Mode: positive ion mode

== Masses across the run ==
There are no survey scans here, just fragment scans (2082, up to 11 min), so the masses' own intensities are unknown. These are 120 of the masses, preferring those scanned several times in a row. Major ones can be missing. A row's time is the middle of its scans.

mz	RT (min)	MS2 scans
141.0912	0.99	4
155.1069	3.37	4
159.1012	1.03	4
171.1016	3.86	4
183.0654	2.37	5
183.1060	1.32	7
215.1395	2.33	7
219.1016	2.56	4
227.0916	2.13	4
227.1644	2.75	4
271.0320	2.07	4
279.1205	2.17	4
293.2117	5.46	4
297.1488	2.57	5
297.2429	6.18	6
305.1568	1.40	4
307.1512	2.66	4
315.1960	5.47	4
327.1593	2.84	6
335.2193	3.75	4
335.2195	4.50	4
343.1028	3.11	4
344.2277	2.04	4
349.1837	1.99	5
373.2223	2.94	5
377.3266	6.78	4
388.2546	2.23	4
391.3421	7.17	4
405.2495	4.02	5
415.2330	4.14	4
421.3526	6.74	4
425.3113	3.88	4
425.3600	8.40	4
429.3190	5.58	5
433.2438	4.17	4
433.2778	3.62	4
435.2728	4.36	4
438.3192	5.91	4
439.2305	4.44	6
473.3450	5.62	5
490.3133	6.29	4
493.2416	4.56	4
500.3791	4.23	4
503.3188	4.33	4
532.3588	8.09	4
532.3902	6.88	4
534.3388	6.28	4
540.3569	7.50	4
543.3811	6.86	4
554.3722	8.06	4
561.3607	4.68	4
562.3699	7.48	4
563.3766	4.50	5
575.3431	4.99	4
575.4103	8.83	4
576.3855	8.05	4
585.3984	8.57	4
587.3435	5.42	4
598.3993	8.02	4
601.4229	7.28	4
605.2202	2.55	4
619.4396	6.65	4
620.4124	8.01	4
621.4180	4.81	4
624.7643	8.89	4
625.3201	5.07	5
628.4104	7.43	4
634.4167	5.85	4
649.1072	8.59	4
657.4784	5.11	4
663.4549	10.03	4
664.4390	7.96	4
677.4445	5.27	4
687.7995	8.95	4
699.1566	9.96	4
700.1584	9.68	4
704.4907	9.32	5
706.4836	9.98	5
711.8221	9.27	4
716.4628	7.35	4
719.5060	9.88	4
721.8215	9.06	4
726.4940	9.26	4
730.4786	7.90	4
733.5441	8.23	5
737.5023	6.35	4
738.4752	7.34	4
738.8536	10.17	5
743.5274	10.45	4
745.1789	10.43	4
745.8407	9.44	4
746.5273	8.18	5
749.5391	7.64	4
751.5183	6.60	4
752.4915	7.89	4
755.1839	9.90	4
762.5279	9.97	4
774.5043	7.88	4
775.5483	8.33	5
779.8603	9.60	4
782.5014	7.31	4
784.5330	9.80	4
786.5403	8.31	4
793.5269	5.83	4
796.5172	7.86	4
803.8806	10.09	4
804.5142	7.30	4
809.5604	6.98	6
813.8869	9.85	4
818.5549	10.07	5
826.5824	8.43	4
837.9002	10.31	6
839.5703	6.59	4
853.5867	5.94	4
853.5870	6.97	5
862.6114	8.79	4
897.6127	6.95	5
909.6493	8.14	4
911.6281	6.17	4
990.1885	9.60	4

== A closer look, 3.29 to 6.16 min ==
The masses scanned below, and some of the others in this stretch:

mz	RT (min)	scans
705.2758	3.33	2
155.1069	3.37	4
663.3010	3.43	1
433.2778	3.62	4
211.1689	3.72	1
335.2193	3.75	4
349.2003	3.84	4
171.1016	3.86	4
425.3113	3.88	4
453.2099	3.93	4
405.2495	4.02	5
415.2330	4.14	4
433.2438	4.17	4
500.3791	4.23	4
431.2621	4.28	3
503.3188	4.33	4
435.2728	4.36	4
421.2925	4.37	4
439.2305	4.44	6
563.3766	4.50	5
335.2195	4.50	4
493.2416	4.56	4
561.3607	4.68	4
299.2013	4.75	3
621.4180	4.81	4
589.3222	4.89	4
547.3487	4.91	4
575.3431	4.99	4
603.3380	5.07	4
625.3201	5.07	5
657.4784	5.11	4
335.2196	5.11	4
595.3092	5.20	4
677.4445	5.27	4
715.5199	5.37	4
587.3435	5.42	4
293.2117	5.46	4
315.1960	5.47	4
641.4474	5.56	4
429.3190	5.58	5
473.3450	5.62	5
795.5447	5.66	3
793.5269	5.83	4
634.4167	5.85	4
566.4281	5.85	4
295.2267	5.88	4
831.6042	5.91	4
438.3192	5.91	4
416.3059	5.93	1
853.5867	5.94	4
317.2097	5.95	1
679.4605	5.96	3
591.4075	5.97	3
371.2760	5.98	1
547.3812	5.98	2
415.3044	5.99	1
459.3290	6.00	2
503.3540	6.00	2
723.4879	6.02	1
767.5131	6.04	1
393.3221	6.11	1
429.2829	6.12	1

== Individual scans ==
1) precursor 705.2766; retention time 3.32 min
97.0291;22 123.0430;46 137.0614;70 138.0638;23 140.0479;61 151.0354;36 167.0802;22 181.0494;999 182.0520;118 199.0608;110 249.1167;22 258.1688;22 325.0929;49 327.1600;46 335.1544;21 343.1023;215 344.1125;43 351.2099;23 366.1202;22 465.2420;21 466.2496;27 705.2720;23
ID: Composition C35H45O15+; not identified further. Class: Lignan glycosides.
Fragment ions: 181.0494: C9H9O4+ | 199.0608: C9H11O5+ | 325.0929: C15H17O8+ | 327.1600: C20H23O4+ | 343.1023: C15H19O9+ | 705.2720: C35H45O15+ (precursor)

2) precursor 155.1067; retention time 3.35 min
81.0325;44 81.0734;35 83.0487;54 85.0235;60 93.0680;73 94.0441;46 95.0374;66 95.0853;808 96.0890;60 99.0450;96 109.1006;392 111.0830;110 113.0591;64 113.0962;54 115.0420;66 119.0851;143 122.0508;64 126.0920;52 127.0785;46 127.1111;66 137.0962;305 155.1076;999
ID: Ion C9H15O2+, likely [M+H]+ of C9H14O2; structure open. Class: Lactones.
Structure candidates for C9H14O2 [M+H]+, most likely first: Octahydrocoumarin, trans-(-)-, O=C1CCC2CCCCC2O1 0.33 | 5-pent-1-enyloxolan-2-one, CCCC=CC1CCC(=O)O1 0.18 | 5-(3-methylbut-1-enyl)oxolan-2-one, CC(C)C=CC1CCC(=O)O1 0.05 | 5-(2,2-dimethylcyclopropyl)oxolan-2-one, CC1(C)CC1C1CCC(=O)O1 0.03 | something else 0.41
Fragment ions: 81.0325: C5H5O+ (C4H10O lost) | 83.0487: C5H7O+ (C4H8O lost) | 95.0853: C7H11+ (C2H4O2 lost) | 99.0450: C5H7O2+ (C4H8 lost) | 109.1006: C8H13+ (CH2O2 lost) | 113.0591: C6H9O2+ (C3H6 lost) | 113.0962: C7H13O+ (C2H2O lost) | 119.0851: C9H11+ (2 H2O lost) | 127.1111: C8H15O+ (CO lost) | 137.0962: C9H13O+ (H2O lost) | 155.1076: C9H15O2+ (precursor)

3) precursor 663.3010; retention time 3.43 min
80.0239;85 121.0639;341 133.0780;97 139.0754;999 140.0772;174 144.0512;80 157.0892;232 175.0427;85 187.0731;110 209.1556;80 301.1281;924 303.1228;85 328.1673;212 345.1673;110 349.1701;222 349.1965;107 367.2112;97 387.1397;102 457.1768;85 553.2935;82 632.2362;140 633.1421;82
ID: Small ions: 80.0239 C3H2N3+. No formula scored well. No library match.

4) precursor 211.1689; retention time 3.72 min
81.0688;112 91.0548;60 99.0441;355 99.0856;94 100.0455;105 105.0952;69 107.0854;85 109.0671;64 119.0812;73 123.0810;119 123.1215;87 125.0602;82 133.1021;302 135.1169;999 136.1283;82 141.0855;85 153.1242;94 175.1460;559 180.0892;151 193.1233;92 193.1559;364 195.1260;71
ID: Composition C13H23O2+; not identified further.
Structure candidates for C13H22O2 [M+H]+, most likely first: Octahydro-2,5,5,8a-tetramethyl-7H-1-benzopyran-7-one, CC1CCC2C(C)(C)CC(=O)CC2(C)O1 0.09 | 4-(4-hydroxy-2,6,6-trimethylcyclohexen-1-yl)butan-2-one, CC(=O)CCC1=C(C)CC(O)CC1(C)C 0.04 | something else 0.87
Fragment ions: 91.0548: C7H7+ | 99.0441: C5H7O2+ | 107.0854: C8H11+ | 123.0810: C8H11O+ (C5H12O lost) | 125.0602: C7H9O2+ (C6H14 lost) | 133.1021: C10H13+ | 135.1169: C10H15+ (C3H8O2 lost)

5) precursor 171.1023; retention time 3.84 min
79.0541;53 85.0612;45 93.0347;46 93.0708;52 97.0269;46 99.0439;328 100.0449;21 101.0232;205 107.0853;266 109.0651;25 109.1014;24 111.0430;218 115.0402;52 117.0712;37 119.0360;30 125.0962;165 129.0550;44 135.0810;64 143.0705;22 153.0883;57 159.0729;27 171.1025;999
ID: Composition C9H15O3+; not identified further. Possibly formed in the source.
Fragment ions: 79.0541: C6H7+ (C3H8O3 lost) | 93.0708: C7H9+ (C2H6O3 lost) | 99.0439: C5H7O2+ (C4H8O lost) | 101.0232: C4H5O3+ (C5H10 lost) | 107.0853: C8H11+ (CH2O2 + H2O lost) | 109.0651: C7H9O+ (C2H6O2 lost) | 109.1014: C8H13+ (CH2O3 lost) | 125.0962: C8H13O+ (CH2O2 lost) | 129.0550: C6H9O3+ (C3H6 lost) | 135.0810: C9H11O+ (2 H2O lost) | 143.0705: C7H11O3+ (C2H4 lost) | 171.1025: C9H15O3+ (precursor)

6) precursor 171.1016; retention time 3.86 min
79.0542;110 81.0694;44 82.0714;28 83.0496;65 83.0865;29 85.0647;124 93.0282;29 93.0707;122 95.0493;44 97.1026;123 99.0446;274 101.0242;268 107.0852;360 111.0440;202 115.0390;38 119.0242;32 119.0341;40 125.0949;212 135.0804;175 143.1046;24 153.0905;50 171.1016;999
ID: Composition C9H15O3+; not identified further. Possibly formed in the source.
Fragment ions: 79.0542: C6H7+ (C3H8O3 lost) | 81.0694: C6H9+ (C3H6O3 lost) | 83.0496: C5H7O+ (C4H8O2 lost) | 83.0865: C6H11+ (C3H4O3 lost) | 85.0647: C5H9O+ (C4H6O2 lost) | 93.0707: C7H9+ (C2H6O3 lost) | 95.0493: C6H7O+ (C3H8O2 lost) | 99.0446: C5H7O2+ (C4H8O lost) | 101.0242: C4H5O3+ (C5H10 lost) | 107.0852: C8H11+ (CH2O2 + H2O lost) | 111.0440: C6H7O2+ (C3H8O lost) | 115.0390: C5H7O3+ (C4H8 lost) | 135.0804: C9H11O+ (2 H2O lost) | 153.0905: C9H13O2+ (H2O lost) | 171.1016: C9H15O3+ (precursor)

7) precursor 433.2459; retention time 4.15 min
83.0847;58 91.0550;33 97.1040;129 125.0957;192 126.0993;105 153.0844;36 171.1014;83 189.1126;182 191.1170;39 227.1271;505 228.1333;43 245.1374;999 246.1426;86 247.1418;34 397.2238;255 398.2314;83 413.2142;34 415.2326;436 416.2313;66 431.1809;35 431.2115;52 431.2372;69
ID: Tentative composition C21H37O9+.
Fragment ions: 83.0847: C6H11+ | 125.0957: C8H13O+ | 171.1014: C9H15O3+ | 189.1126: C9H17O4+ | 227.1271: C12H19O4+ | 245.1374: C12H21O5+ | 397.2238: C21H33O7+ (2 H2O lost) | 415.2326: C21H35O8+ (H2O lost)

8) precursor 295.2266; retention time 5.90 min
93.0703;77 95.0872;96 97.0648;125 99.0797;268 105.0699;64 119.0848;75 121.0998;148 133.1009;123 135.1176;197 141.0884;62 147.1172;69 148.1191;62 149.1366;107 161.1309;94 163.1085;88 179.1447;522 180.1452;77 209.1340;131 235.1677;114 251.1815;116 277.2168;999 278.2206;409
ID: Tentatively the lipid FA 18:3;O (C18H30O3, [M+H]+). A better scan would help confirm this.
Fragment ions: 93.0703: C7H9+ | 97.0648: C6H9O+ | 99.0797: C6H11O+ | 105.0699: C8H9+ | 119.0848: C9H11+ | 133.1009: C10H13+ | 135.1176: C10H15+ | 147.1172: C11H15+ | 277.2168: C18H29O2+ (H2O lost)

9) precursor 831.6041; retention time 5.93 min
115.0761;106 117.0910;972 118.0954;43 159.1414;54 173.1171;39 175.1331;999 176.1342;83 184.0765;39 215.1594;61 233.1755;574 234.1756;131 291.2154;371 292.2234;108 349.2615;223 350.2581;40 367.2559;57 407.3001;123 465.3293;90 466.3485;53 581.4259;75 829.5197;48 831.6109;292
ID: Likely CC(O)COC(C)COC(C)COC(C)COC(C)COC(C)COC(C)COC(C)COC(C)COC(C)COC(C)COC(C)COC(C)COC(C)CO (C42H86O15, [M+H]+). Class: Organooxygen compounds.
Structure candidates for C42H86O15 [M+H]+, most likely first: CC(O)COC(C)COC(C)COC(C)COC(C)COC(C)COC(C)COC(C)COC(C)COC(C)COC(C)COC(C)COC(C)COC(C)CO 0.74 | something else 0.26
Fragment ions: 115.0761: C6H11O2+ | 117.0910: C6H13O2+ | 175.1331: C9H19O3+ | 233.1755: C12H25O4+ | 291.2154: C15H31O5+ | 407.3001: C21H43O7+ | 581.4259: C30H61O10+ | 831.6109: C42H87O15+ (precursor)

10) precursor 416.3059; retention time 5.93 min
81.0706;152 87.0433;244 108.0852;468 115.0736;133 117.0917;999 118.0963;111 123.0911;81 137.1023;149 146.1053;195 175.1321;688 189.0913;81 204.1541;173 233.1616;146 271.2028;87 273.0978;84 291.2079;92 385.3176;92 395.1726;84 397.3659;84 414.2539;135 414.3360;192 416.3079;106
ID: Small ions: 123.0911 C7H11N2+, 117.0917 C6H13O2+, 81.0706 C6H9+. No formula scored well. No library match.

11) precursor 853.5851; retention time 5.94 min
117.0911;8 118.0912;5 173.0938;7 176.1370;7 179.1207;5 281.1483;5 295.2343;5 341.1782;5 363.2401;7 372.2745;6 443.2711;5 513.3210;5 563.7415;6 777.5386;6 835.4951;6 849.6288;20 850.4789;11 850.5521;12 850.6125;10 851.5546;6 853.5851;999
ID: Appears at about the same time as scan 9, and together they fit one molecule, C42H86O15, as [M+H]+ there and [M+Na]+ here. The ion is then C42H86NaO15+.

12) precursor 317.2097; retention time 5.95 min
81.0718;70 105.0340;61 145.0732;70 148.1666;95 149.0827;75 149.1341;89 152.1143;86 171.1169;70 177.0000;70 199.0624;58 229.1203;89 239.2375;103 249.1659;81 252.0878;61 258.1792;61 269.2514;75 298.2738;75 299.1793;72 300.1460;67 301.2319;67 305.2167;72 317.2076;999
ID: Appears at about the same time as scan 8, and the two masses fit one molecule, C18H30O3, as [M+H]+ there and [M+Na]+ here. That would make the ion C18H30NaO3+.

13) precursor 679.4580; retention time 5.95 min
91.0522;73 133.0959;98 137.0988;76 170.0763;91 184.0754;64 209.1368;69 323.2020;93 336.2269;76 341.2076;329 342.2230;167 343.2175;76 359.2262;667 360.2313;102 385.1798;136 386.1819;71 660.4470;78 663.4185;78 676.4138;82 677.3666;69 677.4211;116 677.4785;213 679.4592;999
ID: No formula scored well. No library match.

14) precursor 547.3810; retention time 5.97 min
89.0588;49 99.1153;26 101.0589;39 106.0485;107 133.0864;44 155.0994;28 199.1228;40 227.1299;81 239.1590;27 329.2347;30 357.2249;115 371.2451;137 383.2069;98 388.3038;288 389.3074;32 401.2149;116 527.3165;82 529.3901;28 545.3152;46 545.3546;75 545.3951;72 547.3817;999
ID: Tentative composition C27H56NaO9+. This ion alone may not settle the call.

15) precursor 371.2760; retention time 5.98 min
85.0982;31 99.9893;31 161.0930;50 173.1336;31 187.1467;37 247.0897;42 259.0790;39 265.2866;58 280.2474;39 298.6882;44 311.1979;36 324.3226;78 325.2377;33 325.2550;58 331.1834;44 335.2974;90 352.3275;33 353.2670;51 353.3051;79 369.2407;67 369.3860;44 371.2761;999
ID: Tentative composition C19H40NaO5+. This ion alone may not settle the call.

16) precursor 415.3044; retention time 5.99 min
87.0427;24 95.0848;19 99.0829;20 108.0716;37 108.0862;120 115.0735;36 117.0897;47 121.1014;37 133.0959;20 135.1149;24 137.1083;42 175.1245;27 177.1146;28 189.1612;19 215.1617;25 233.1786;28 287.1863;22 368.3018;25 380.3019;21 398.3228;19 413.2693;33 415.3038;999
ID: Small ions: 121.1014 C9H13+, 95.0848 C7H11+. No formula scored well. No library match.

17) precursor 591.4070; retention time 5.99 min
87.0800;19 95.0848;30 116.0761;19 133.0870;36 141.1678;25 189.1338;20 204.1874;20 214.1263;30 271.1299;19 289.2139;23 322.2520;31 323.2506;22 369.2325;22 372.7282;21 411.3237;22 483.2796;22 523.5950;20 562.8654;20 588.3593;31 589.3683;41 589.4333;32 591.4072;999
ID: Tentative composition C29H60NaO10+. This ion alone may not settle the call.

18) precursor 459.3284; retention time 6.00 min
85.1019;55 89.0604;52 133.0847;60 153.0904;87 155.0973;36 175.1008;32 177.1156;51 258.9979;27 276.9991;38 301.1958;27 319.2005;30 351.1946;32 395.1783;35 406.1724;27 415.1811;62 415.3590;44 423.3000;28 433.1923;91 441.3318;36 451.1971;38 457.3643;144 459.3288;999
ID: Tentative composition C23H48NaO7+. This ion alone may not settle the call.

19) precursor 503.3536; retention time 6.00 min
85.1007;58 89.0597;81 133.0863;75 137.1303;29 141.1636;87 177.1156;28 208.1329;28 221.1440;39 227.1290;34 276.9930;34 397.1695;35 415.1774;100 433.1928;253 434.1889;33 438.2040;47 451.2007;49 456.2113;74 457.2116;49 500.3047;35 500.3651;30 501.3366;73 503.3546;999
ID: Small ions: 141.1636 C10H21+, 133.0863 C6H13O3+, 89.0597 C4H9O2+, 85.1007 C6H13+. Commonly read as 133.0863 (polyethylene glycol unit), 89.0597 (polyethylene glycol unit), though other structures fit. No formula scored well. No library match.

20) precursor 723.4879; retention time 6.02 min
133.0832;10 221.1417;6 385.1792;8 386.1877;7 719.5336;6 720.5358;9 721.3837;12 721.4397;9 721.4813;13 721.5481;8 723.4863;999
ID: Composition C35H72NaO13+; not identified further. This ion alone may not settle the call.

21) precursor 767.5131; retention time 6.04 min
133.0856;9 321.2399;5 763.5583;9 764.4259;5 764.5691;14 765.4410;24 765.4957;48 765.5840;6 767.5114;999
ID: Tentative composition C37H76NaO14+. This ion alone may not settle the call.

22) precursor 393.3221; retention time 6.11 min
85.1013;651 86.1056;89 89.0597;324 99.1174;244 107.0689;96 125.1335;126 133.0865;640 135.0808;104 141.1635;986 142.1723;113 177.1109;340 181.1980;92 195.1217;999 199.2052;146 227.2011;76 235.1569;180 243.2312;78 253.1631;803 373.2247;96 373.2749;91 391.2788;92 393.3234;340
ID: Small ions: 141.1635 C10H21+, 135.0808 C9H11O+, 133.0865 C6H13O3+, 99.1174 C7H15+, 89.0597 C4H9O2+, 85.1013 C6H13+. Commonly read as 133.0865 (polyethylene glycol unit), 89.0597 (polyethylene glycol unit), though other structures fit. No formula scored well. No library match.

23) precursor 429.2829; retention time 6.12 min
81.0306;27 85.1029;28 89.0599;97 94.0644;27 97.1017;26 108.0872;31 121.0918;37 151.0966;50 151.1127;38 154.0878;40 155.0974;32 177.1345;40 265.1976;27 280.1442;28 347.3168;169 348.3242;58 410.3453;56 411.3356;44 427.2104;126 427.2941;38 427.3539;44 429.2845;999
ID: Small ions: 97.1017 C7H13+, 89.0599 C4H9O2+. Commonly read as 89.0599 (polyethylene glycol unit), though other structures fit. No formula scored well. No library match.

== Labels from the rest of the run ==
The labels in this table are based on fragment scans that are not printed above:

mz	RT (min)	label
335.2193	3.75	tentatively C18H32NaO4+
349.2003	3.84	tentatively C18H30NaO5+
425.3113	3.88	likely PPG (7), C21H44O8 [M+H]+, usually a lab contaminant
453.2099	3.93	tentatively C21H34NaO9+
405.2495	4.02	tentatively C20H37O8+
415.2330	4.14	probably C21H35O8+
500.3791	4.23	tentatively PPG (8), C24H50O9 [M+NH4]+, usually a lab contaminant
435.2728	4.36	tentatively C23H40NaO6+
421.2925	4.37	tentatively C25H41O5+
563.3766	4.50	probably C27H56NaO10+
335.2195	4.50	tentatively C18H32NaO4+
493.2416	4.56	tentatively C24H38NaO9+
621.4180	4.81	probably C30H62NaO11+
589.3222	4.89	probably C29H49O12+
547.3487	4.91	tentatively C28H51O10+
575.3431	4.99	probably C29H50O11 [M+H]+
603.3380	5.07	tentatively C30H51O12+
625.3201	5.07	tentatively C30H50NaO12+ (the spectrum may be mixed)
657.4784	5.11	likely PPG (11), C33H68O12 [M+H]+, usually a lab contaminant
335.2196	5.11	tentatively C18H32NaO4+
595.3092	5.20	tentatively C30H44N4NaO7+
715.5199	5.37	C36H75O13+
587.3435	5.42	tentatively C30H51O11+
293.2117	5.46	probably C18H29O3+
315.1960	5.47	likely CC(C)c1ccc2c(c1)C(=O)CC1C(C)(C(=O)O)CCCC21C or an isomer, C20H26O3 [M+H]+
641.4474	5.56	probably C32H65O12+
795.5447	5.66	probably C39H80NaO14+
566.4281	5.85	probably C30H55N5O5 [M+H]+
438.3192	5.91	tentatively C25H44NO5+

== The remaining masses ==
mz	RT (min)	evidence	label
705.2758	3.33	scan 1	C35H45O15+
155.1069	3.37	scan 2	probably C9H14O2 [M+H]+
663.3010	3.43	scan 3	unknown
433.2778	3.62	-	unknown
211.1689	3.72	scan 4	C13H23O2+
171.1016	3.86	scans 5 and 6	C9H15O3+
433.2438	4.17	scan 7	tentatively C21H37O9+
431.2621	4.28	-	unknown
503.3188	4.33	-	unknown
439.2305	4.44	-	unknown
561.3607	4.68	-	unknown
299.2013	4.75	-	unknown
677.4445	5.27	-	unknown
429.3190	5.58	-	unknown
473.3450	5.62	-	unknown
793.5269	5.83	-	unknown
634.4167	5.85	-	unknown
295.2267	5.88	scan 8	tentatively FA 18:3;O, C18H30O3 [M+H]+
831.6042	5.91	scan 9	likely CC(O)COC(C)COC(C)COC(C)COC(C)COC(C)COC(C)COC(C)COC(C)COC(C)COC(C)COC(C)COC(C)COC(C)CO, C42H86O15 [M+H]+, usually a lab contaminant
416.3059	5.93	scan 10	unknown
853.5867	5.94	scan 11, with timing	probably [M+Na]+ of the molecule that gives 831.6042 (C42H86O15), usually a lab contaminant
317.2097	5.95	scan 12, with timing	probably [M+Na]+ of the molecule that gives 295.2267 (tentatively FA 18:3;O)
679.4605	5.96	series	likely an ethoxylated polymer, one of a series with steps of C2H4O
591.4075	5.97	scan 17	tentatively C29H60NaO10+, in a PEG-type series, so probably a contaminant
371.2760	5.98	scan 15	tentatively C19H40NaO5+
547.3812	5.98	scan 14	tentatively C27H56NaO9+, in a PEG-type series, so probably a contaminant
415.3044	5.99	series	likely an ethoxylated polymer, one of a series with steps of C2H4O
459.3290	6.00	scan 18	tentatively C23H48NaO7+, in a PEG-type series, so probably a contaminant
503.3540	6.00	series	likely an ethoxylated polymer, one of a series with steps of C2H4O
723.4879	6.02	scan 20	probably C35H72NaO13+, in a PEG-type series, so probably a contaminant
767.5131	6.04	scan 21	tentatively C37H76NaO14+, in a PEG-type series, so probably a contaminant
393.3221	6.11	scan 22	unknown
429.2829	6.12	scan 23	unknown

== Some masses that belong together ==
- At 5.88 min, 2 masses probably come from one molecule, tentatively FA 18:3;O (C18H30O3): 295.2267 [M+H]+ and 317.2097 [M+Na]+.
- At 5.91 min, 2 masses probably come from one molecule, likely CC(O)COC(C)COC(C)COC(C)COC(C)COC(C)COC(C)COC(C)COC(C)COC(C)COC(C)COC(C)COC(C)COC(C)CO (C42H86O15), usually a lab contaminant: 831.6042 [M+H]+ and 853.5867 [M+Na]+.